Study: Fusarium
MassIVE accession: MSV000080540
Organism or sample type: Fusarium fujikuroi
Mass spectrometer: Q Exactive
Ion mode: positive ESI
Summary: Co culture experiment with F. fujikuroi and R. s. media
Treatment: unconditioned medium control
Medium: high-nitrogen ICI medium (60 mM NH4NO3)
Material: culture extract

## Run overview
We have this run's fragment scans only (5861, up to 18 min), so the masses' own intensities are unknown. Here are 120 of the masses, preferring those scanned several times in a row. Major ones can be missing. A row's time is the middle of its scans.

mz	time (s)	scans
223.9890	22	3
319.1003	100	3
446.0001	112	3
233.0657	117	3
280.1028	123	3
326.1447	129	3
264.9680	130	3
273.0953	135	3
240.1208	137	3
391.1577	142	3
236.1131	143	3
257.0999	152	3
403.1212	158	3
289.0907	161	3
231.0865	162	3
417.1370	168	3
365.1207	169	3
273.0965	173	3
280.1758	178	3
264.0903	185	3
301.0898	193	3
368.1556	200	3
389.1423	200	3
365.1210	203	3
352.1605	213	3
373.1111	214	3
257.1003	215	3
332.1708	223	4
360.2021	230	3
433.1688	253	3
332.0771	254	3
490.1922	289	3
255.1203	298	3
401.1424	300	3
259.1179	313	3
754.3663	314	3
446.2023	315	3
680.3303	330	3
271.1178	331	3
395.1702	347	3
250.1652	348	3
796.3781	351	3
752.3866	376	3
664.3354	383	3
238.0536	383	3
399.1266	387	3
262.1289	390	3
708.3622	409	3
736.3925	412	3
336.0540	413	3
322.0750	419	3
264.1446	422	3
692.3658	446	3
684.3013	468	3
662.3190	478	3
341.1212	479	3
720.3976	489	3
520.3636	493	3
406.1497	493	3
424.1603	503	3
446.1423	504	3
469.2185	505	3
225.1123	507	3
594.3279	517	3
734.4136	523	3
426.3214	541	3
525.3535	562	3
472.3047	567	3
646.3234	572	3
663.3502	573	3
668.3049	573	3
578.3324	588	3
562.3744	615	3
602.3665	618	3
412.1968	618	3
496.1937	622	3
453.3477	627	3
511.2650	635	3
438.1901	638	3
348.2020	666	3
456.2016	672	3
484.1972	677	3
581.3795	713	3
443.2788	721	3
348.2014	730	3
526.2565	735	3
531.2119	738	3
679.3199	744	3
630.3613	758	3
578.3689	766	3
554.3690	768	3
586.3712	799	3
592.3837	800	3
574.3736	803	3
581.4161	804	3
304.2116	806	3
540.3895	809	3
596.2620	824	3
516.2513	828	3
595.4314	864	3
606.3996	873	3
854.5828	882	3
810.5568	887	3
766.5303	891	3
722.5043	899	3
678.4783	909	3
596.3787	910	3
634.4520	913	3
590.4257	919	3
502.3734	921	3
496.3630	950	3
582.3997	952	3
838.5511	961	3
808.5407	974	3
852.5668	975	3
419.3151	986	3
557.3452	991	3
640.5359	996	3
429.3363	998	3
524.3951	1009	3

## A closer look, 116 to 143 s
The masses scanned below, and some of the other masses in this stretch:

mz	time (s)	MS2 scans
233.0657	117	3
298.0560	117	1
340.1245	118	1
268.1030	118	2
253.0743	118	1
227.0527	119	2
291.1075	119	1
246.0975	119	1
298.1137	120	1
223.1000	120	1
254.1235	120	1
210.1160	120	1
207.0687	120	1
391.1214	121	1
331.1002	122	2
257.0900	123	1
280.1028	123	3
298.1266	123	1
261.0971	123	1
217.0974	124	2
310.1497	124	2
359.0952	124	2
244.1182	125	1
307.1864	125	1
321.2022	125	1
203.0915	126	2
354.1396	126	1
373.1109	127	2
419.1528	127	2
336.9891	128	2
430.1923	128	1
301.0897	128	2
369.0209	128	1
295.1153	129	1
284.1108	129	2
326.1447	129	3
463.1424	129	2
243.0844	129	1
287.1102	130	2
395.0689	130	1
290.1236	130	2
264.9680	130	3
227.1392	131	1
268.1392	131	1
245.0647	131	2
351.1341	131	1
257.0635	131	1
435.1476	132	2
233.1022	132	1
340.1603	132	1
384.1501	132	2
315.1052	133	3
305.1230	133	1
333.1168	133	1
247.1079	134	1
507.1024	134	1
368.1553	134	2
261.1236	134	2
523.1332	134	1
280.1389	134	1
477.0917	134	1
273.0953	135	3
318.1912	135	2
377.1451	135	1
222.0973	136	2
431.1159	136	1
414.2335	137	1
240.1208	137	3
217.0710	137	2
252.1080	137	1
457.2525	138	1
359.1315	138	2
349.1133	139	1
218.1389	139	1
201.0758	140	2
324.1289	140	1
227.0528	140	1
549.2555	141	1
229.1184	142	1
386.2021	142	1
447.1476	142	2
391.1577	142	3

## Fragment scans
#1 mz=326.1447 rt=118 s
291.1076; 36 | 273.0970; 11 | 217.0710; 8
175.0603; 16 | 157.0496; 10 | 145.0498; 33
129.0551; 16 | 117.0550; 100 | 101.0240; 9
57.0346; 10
Ion C12H24NO9+, likely [M+NH4]+ of C12H20O9; structure open. Estimated probability 0.87.
Fragment ions: 291.1076: C12H19O8+ | 273.0970: C12H17O7+ | 217.0710: C9H13O6+ | 175.0603: C7H11O5+ | 157.0496: C7H9O4+ | 145.0498: C6H9O4+ | 129.0551: C6H9O3+ | 117.0550: C5H9O3+ | 101.0240: C4H5O3+ | 57.0346: C3H5O+

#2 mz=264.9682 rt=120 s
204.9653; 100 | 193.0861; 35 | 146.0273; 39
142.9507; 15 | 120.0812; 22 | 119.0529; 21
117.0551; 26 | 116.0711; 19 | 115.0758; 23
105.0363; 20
No formula scored well. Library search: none.

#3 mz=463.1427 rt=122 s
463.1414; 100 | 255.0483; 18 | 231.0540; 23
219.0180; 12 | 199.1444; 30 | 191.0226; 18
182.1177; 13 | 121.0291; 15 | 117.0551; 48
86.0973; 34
Small ions: 117.0551 C5H9O3+, 86.0973 C5H12N+. No formula scored well. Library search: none.

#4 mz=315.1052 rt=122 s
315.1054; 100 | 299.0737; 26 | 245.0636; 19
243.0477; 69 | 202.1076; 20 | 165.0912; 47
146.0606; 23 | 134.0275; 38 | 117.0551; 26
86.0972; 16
Small ions: 117.0551 C5H9O3+, 86.0972 C5H12N+. No formula scored well. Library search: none.

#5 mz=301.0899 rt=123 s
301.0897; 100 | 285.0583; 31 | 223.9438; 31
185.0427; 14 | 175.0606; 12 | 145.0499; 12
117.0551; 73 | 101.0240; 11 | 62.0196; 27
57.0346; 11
Small ions: 117.0551 C5H9O3+, 101.0240 C4H5O3+. No formula scored well. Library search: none.

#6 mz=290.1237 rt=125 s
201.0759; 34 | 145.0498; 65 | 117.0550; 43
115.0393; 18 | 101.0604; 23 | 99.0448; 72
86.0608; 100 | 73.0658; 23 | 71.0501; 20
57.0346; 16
Tentative composition C12H20NO7+. Estimated probability 0.82.
Fragment ions: 201.0759: C9H13O5+ | 145.0498: C6H9O4+ | 117.0550: C5H9O3+ | 115.0393: C5H7O3+ | 101.0604: C5H9O2+ | 99.0448: C5H7O2+ | 86.0608: C4H8NO+ | 73.0658: C4H9O+ | 71.0501: C4H7O+ | 57.0346: C3H5O+

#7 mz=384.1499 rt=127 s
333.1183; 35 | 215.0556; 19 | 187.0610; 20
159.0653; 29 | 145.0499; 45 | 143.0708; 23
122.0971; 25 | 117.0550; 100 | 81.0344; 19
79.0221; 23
Composition C14H26NO11+; not identified further. Estimated probability 0.94.
Fragment ions: 187.0610: C8H11O5+ | 159.0653: C7H11O4+ | 145.0499: C6H9O4+ | 117.0550: C5H9O3+ | 81.0344: C5H5O+

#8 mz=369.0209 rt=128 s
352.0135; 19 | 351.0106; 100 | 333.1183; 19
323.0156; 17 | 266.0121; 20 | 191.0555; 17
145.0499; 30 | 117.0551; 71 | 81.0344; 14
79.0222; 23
Tentative composition C16H10NaO9+.

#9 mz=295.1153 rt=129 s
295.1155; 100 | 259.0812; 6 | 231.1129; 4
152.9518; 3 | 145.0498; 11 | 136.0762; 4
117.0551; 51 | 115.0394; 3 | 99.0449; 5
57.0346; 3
Small ions: 136.0762 C8H10NO+, 117.0551 C5H9O3+, 115.0394 C5H7O3+, 99.0449 C5H7O2+. No formula scored well. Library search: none.

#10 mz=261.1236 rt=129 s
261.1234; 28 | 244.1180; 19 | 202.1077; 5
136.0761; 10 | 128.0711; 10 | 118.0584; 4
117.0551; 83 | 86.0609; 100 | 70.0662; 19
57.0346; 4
[M+H]+ of C14H16N2O3: cyclo(tyrosyl-prolyl), O=C1NC(Cc2ccc(O)cc2)C(=O)N2CCCC12, or an isomer much like it. Estimated probability 0.93.
Fragment ions: 261.1234: precursor | 136.0761: C8H10NO+ | 128.0711: C6H10NO2+ | 117.0551: C5H9O3+ | 86.0609: C4H8NO+ | 70.0662: C4H8N+
Candidates for C14H16N2O3 [M+H]+, with the chance of each: 0.13 cyclo(tyrosyl-prolyl), O=C1NC(Cc2ccc(O)cc2)C(=O)N2CCCC12 | 0.87 none of these

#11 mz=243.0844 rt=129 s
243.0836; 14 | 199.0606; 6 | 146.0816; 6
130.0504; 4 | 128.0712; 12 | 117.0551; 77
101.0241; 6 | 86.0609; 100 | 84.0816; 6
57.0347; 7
Small ions: 117.0551 C5H9O3+, 101.0241 C4H5O3+, 86.0609 C4H8NO+, 84.0816 C5H10N+. No formula scored well. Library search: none.

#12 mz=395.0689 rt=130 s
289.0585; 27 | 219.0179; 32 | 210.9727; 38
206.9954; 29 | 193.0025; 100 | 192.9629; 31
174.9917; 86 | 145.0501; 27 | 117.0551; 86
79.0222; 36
Small ions: 117.0551 C5H9O3+. No formula scored well. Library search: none.

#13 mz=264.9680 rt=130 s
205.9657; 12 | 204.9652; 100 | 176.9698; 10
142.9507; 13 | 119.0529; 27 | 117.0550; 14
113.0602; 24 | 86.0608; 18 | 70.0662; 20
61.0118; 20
No formula scored well. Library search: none.

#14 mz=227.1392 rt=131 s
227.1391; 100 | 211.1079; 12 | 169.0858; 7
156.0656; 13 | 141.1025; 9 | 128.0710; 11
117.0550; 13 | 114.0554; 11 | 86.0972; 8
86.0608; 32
Ion C11H19N2O3+, likely [M+H]+ of C11H18N2O3; structure open. Estimated probability 0.94. Likely class: Carboxylic acids and derivatives.
Fragment ions: 227.1391: precursor | 211.1079: C10H15N2O3+ | 169.0858: C9H13O3+ | 156.0656: C7H10NO3+ | 141.1025: C7H13N2O+ | 128.0710: C6H10NO2+ | 117.0550: C5H9O3+ | 114.0554: C5H8NO2+ | 86.0972: C5H12N+ | 86.0608: C4H8NO+

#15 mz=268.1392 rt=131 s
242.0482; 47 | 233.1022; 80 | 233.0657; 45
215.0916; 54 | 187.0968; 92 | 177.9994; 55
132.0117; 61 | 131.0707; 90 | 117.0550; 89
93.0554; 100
Composition C10H22NO7+; not identified further. Estimated probability 0.97.
Fragment ions: 233.1022: C10H17O6+ | 215.0916: C10H15O5+ | 187.0968: C9H15O4+ | 131.0707: C6H11O3+ | 117.0550: C5H9O3+ | 93.0554: C3H9O3+

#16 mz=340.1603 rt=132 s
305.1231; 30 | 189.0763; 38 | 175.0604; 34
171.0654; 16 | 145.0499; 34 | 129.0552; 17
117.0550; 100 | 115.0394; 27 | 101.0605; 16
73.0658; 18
Tentative composition C13H26NO9+. Another ion of the same compound would help confirm this. Estimated probability 0.68.
Fragment ions: 305.1231: C13H21O8+ | 189.0763: C8H13O5+ | 175.0604: C7H11O5+ | 171.0654: C8H11O4+ | 145.0499: C6H9O4+ | 129.0552: C6H9O3+ | 117.0550: C5H9O3+ | 115.0394: C5H7O3+ | 101.0605: C5H9O2+ | 73.0658: C4H9O+

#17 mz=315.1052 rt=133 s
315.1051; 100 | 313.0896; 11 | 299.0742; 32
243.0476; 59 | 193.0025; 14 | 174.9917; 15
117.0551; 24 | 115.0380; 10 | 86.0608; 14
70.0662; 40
Small ions: 117.0551 C5H9O3+, 86.0608 C4H8NO+. No formula scored well. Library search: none.

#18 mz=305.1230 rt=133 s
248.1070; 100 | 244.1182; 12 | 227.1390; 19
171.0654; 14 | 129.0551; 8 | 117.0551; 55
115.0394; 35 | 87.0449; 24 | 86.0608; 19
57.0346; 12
Tentative composition C13H21O8+. Another ion of the same compound would help confirm this. Some main peaks are unassigned, so the spectrum may be mixed.

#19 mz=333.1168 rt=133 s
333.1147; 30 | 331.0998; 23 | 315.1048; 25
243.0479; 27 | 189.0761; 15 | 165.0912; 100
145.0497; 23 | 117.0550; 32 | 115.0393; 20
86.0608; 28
Tentative composition C14H21O9+. This scan alone may not settle the call. Estimated probability 0.77.
Fragment ions: 189.0761: C8H13O5+ | 165.0912: C10H13O2+ | 145.0497: C6H9O4+ | 117.0550: C5H9O3+ | 115.0393: C5H7O3+

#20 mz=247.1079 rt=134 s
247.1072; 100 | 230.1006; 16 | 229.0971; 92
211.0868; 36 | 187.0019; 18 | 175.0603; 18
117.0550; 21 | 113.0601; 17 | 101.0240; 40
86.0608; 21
Ion C13H15N2O3+, likely [M+H]+ of C13H14N2O3; structure open. Estimated probability 0.93. Likely class: Quinolines and derivatives.
Fragment ions: 247.1072: precursor | 229.0971: C13H13N2O2+ | 211.0868: C13H11N2O+ | 117.0550: C5H9O3+ | 113.0601: C6H9O2+ | 101.0240: C4H5O3+ | 86.0608: C4H8NO+

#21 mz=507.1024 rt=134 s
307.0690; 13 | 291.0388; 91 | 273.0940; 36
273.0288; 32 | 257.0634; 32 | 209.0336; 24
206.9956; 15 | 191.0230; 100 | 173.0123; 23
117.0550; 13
Reads as iron adduct ion (FeC16H27N4O11+). Estimated probability 0.73.

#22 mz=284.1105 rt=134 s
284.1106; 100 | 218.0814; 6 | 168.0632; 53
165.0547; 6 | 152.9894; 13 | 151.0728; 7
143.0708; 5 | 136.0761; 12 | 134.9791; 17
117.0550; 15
Tentative composition C11H19NNaO6+. Another ion of the same compound would help confirm this. Estimated probability 0.86.
Fragment ions: 284.1106: precursor | 168.0632: C6H11NNaO3+ | 165.0547: C9H9O3+ | 151.0728: C7H12NaO2+ | 136.0761: C8H10NO+ | 117.0550: C5H9O3+

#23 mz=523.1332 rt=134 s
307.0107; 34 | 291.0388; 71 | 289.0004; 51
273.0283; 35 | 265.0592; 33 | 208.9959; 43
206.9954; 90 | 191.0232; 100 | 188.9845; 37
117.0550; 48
Small ions: 117.0550 C5H9O3+. No formula scored well. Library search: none.

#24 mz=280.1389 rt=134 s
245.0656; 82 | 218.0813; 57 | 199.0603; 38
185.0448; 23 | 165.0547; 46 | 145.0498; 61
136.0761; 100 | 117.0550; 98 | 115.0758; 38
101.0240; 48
Tentative composition C11H22NO7+. This scan alone may not settle the call. Estimated probability 0.88.
Fragment ions: 199.0603: C9H11O5+ | 185.0448: C8H9O5+ | 165.0547: C9H9O3+ | 145.0498: C6H9O4+ | 117.0550: C5H9O3+ | 115.0758: C6H11O2+ | 101.0240: C4H5O3+

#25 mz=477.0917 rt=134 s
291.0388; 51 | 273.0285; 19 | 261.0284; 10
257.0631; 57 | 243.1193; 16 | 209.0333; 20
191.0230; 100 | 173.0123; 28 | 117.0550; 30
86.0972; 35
Small ions: 117.0550 C5H9O3+, 86.0972 C5H12N+. No formula scored well. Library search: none.

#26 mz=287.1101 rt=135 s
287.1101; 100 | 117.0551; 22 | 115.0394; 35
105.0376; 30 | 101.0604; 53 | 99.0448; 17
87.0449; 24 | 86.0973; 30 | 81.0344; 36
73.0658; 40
Small ions: 117.0551 C5H9O3+, 115.0394 C5H7O3+, 101.0604 C5H9O2+, 99.0448 C5H7O2+, 87.0449 C4H7O2+, 86.0973 C5H12N+, 81.0344 C5H5O+. No formula scored well. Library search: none.

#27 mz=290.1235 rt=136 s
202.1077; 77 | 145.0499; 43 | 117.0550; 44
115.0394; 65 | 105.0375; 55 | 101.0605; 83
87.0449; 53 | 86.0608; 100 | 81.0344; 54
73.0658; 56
Tentative composition C12H20NO7+. Estimated probability 0.82.
Fragment ions: 202.1077: C9H16NO4+ | 145.0499: C6H9O4+ | 117.0550: C5H9O3+ | 115.0394: C5H7O3+ | 101.0605: C5H9O2+ | 87.0449: C4H7O2+ | 86.0608: C4H8NO+ | 81.0344: C5H5O+ | 73.0658: C4H9O+

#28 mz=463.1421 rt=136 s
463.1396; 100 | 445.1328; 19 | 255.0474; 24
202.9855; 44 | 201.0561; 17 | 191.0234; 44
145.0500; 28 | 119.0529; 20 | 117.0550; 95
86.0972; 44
Neutral losses: H2O to 445.1328. Small ions: 117.0550 C5H9O3+, 86.0972 C5H12N+. No formula scored well. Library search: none.

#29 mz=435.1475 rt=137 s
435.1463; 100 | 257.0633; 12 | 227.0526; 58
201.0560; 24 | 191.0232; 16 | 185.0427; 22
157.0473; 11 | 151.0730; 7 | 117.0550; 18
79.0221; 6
Tentative composition C16H28NaO12+. Estimated probability 0.53.
Fragment ions: 435.1463: precursor | 257.0633: C9H14NaO7+ | 227.0526: C8H12NaO6+ | 201.0560: C12H9O3+ | 185.0427: C6H10NaO5+ | 157.0473: C5H10NaO4+ | 151.0730: C7H12NaO2+ | 117.0550: C5H9O3+

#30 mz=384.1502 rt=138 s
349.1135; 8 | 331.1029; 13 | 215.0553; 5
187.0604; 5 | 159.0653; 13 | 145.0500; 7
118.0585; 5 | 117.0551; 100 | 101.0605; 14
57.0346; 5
Ion C14H26NO11+, likely [M+NH4]+ of C14H22O11; structure open. Estimated probability 0.91.
Fragment ions: 349.1135: C14H21O10+ | 331.1029: C14H19O9+ | 187.0604: C8H11O5+ | 159.0653: C7H11O4+ | 145.0500: C6H9O4+ | 117.0551: C5H9O3+ | 101.0605: C5H9O2+ | 57.0346: C3H5O+

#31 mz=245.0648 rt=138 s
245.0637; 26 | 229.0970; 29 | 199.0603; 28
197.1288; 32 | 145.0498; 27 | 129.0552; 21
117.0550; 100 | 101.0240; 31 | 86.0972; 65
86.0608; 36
Neutral losses: CH2O2 to 199.0603. Small ions: 129.0552 C6H9O3+, 117.0550 C5H9O3+, 101.0240 C4H5O3+, 86.0608 C4H8NO+. No formula scored well. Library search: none.

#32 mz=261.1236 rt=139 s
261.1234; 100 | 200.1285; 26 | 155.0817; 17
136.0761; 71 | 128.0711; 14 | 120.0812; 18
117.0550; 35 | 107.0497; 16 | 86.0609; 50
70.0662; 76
[M+H]+ of C14H16N2O3; a weak lead is cyclo(tyrosyl-prolyl), O=C1NC(Cc2ccc(O)cc2)C(=O)N2CCCC12 or something close to it. Estimated probability 0.68. Likely class: Carboxylic acids and derivatives.
Fragment ions: 261.1234: precursor | 155.0817: C7H11N2O2+ | 136.0761: C8H10NO+ | 128.0711: C6H10NO2+ | 120.0812: C8H10N+ | 117.0550: C5H9O3+ | 107.0497: C7H7O+ | 86.0609: C4H8NO+ | 70.0662: C4H8N+

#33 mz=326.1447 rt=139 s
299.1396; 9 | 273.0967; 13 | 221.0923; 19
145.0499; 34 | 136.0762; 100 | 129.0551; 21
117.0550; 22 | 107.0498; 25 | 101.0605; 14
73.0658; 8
Composition C12H24NO9+; not identified further. This scan alone may not settle the call. Estimated probability 0.92.
Fragment ions: 273.0967: C12H17O7+ | 145.0499: C6H9O4+ | 129.0551: C6H9O3+ | 117.0550: C5H9O3+ | 107.0498: C7H7O+ | 101.0605: C5H9O2+ | 73.0658: C4H9O+

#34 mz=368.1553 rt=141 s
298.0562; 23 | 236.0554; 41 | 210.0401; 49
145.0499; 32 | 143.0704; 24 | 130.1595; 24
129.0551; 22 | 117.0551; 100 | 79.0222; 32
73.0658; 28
Tentative composition C14H26NO10+. This scan alone may not settle the call. Estimated probability 0.69.
Fragment ions: 236.0554: C11H10NO5+ | 145.0499: C6H9O4+ | 129.0551: C6H9O3+ | 117.0551: C5H9O3+ | 73.0658: C4H9O+

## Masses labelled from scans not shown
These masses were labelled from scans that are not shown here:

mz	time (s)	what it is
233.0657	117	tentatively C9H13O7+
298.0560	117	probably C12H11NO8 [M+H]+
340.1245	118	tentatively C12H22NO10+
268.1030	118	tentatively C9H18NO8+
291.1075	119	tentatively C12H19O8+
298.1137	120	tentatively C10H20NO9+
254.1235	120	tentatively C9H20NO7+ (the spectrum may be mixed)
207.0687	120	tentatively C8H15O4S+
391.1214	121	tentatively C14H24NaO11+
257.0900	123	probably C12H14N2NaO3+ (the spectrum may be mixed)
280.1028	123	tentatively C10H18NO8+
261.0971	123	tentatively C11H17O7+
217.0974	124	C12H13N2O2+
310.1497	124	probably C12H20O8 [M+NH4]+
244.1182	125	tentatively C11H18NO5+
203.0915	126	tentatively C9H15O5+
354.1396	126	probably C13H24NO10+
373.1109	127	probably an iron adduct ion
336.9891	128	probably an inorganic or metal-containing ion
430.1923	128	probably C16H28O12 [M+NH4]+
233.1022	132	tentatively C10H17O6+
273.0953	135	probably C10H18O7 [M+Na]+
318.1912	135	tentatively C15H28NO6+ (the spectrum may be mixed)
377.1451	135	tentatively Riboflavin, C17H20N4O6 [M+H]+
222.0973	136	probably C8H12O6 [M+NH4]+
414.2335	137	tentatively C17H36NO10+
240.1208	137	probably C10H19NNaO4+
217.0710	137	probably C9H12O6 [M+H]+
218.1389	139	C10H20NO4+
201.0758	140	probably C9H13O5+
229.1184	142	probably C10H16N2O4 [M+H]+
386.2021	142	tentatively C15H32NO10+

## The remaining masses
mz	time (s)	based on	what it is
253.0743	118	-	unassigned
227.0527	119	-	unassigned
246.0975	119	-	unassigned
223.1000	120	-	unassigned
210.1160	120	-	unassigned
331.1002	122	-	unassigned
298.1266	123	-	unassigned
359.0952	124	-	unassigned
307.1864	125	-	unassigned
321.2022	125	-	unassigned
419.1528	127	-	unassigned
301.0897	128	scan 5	unassigned
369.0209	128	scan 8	tentatively C16H10NaO9+
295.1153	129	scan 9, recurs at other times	unassigned (perhaps background, or a peak's tail)
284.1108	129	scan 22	tentatively C11H19NNaO6+
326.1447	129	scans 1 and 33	probably C12H20O9 [M+NH4]+
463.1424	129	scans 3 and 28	unassigned
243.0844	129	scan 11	unassigned
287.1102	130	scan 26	unassigned
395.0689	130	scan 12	unassigned
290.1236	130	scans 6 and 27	tentatively C12H20NO7+
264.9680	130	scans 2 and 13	unassigned
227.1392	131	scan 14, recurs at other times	probably C11H18N2O3 [M+H]+ (perhaps background, or a peak's tail)
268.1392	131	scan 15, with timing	probably [M+NH4]+ of the molecule that gives 273.0953 (C10H18O7)
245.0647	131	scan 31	unassigned
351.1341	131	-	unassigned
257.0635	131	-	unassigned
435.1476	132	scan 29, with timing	probably [M+Na]+ of the molecule that gives 430.1923 (C16H28O12)
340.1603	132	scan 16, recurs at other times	tentatively C13H26NO9+ (perhaps background, or a peak's tail)
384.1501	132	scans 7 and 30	probably C14H22O11 [M+NH4]+
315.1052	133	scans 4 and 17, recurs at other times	unassigned (perhaps background, or a peak's tail)
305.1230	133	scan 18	tentatively C13H21O8+ (the spectrum may be mixed)
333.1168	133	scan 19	tentatively C14H21O9+
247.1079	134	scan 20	probably C13H14N2O3 [M+H]+
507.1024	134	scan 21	probably an iron adduct ion
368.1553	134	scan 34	tentatively C14H26NO10+
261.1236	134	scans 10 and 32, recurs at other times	cyclo(tyrosyl-prolyl) or an isomer, C14H16N2O3 [M+H]+ (perhaps background, or a peak's tail)
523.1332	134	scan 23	unassigned
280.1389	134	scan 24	tentatively C11H22NO7+
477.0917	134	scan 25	unassigned
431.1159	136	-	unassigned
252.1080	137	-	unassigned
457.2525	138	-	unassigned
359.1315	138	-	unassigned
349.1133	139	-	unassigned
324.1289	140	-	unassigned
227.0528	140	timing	probably [M+Na]+ of the molecule that gives 222.0973 (C8H12O6)
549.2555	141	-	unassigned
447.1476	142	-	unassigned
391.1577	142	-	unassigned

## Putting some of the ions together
- At 128 s, 2 masses probably come from one molecule, C16H28O12: 430.1923 [M+NH4]+ and 435.1476 [M+Na]+.
- At 135 s, 2 masses probably come from one molecule, C10H18O7: 273.0953 [M+Na]+ and 268.1392 [M+NH4]+.
- At 136 s, 2 masses probably come from one molecule, C8H12O6: 222.0973 [M+NH4]+ and 227.0528 [M+Na]+.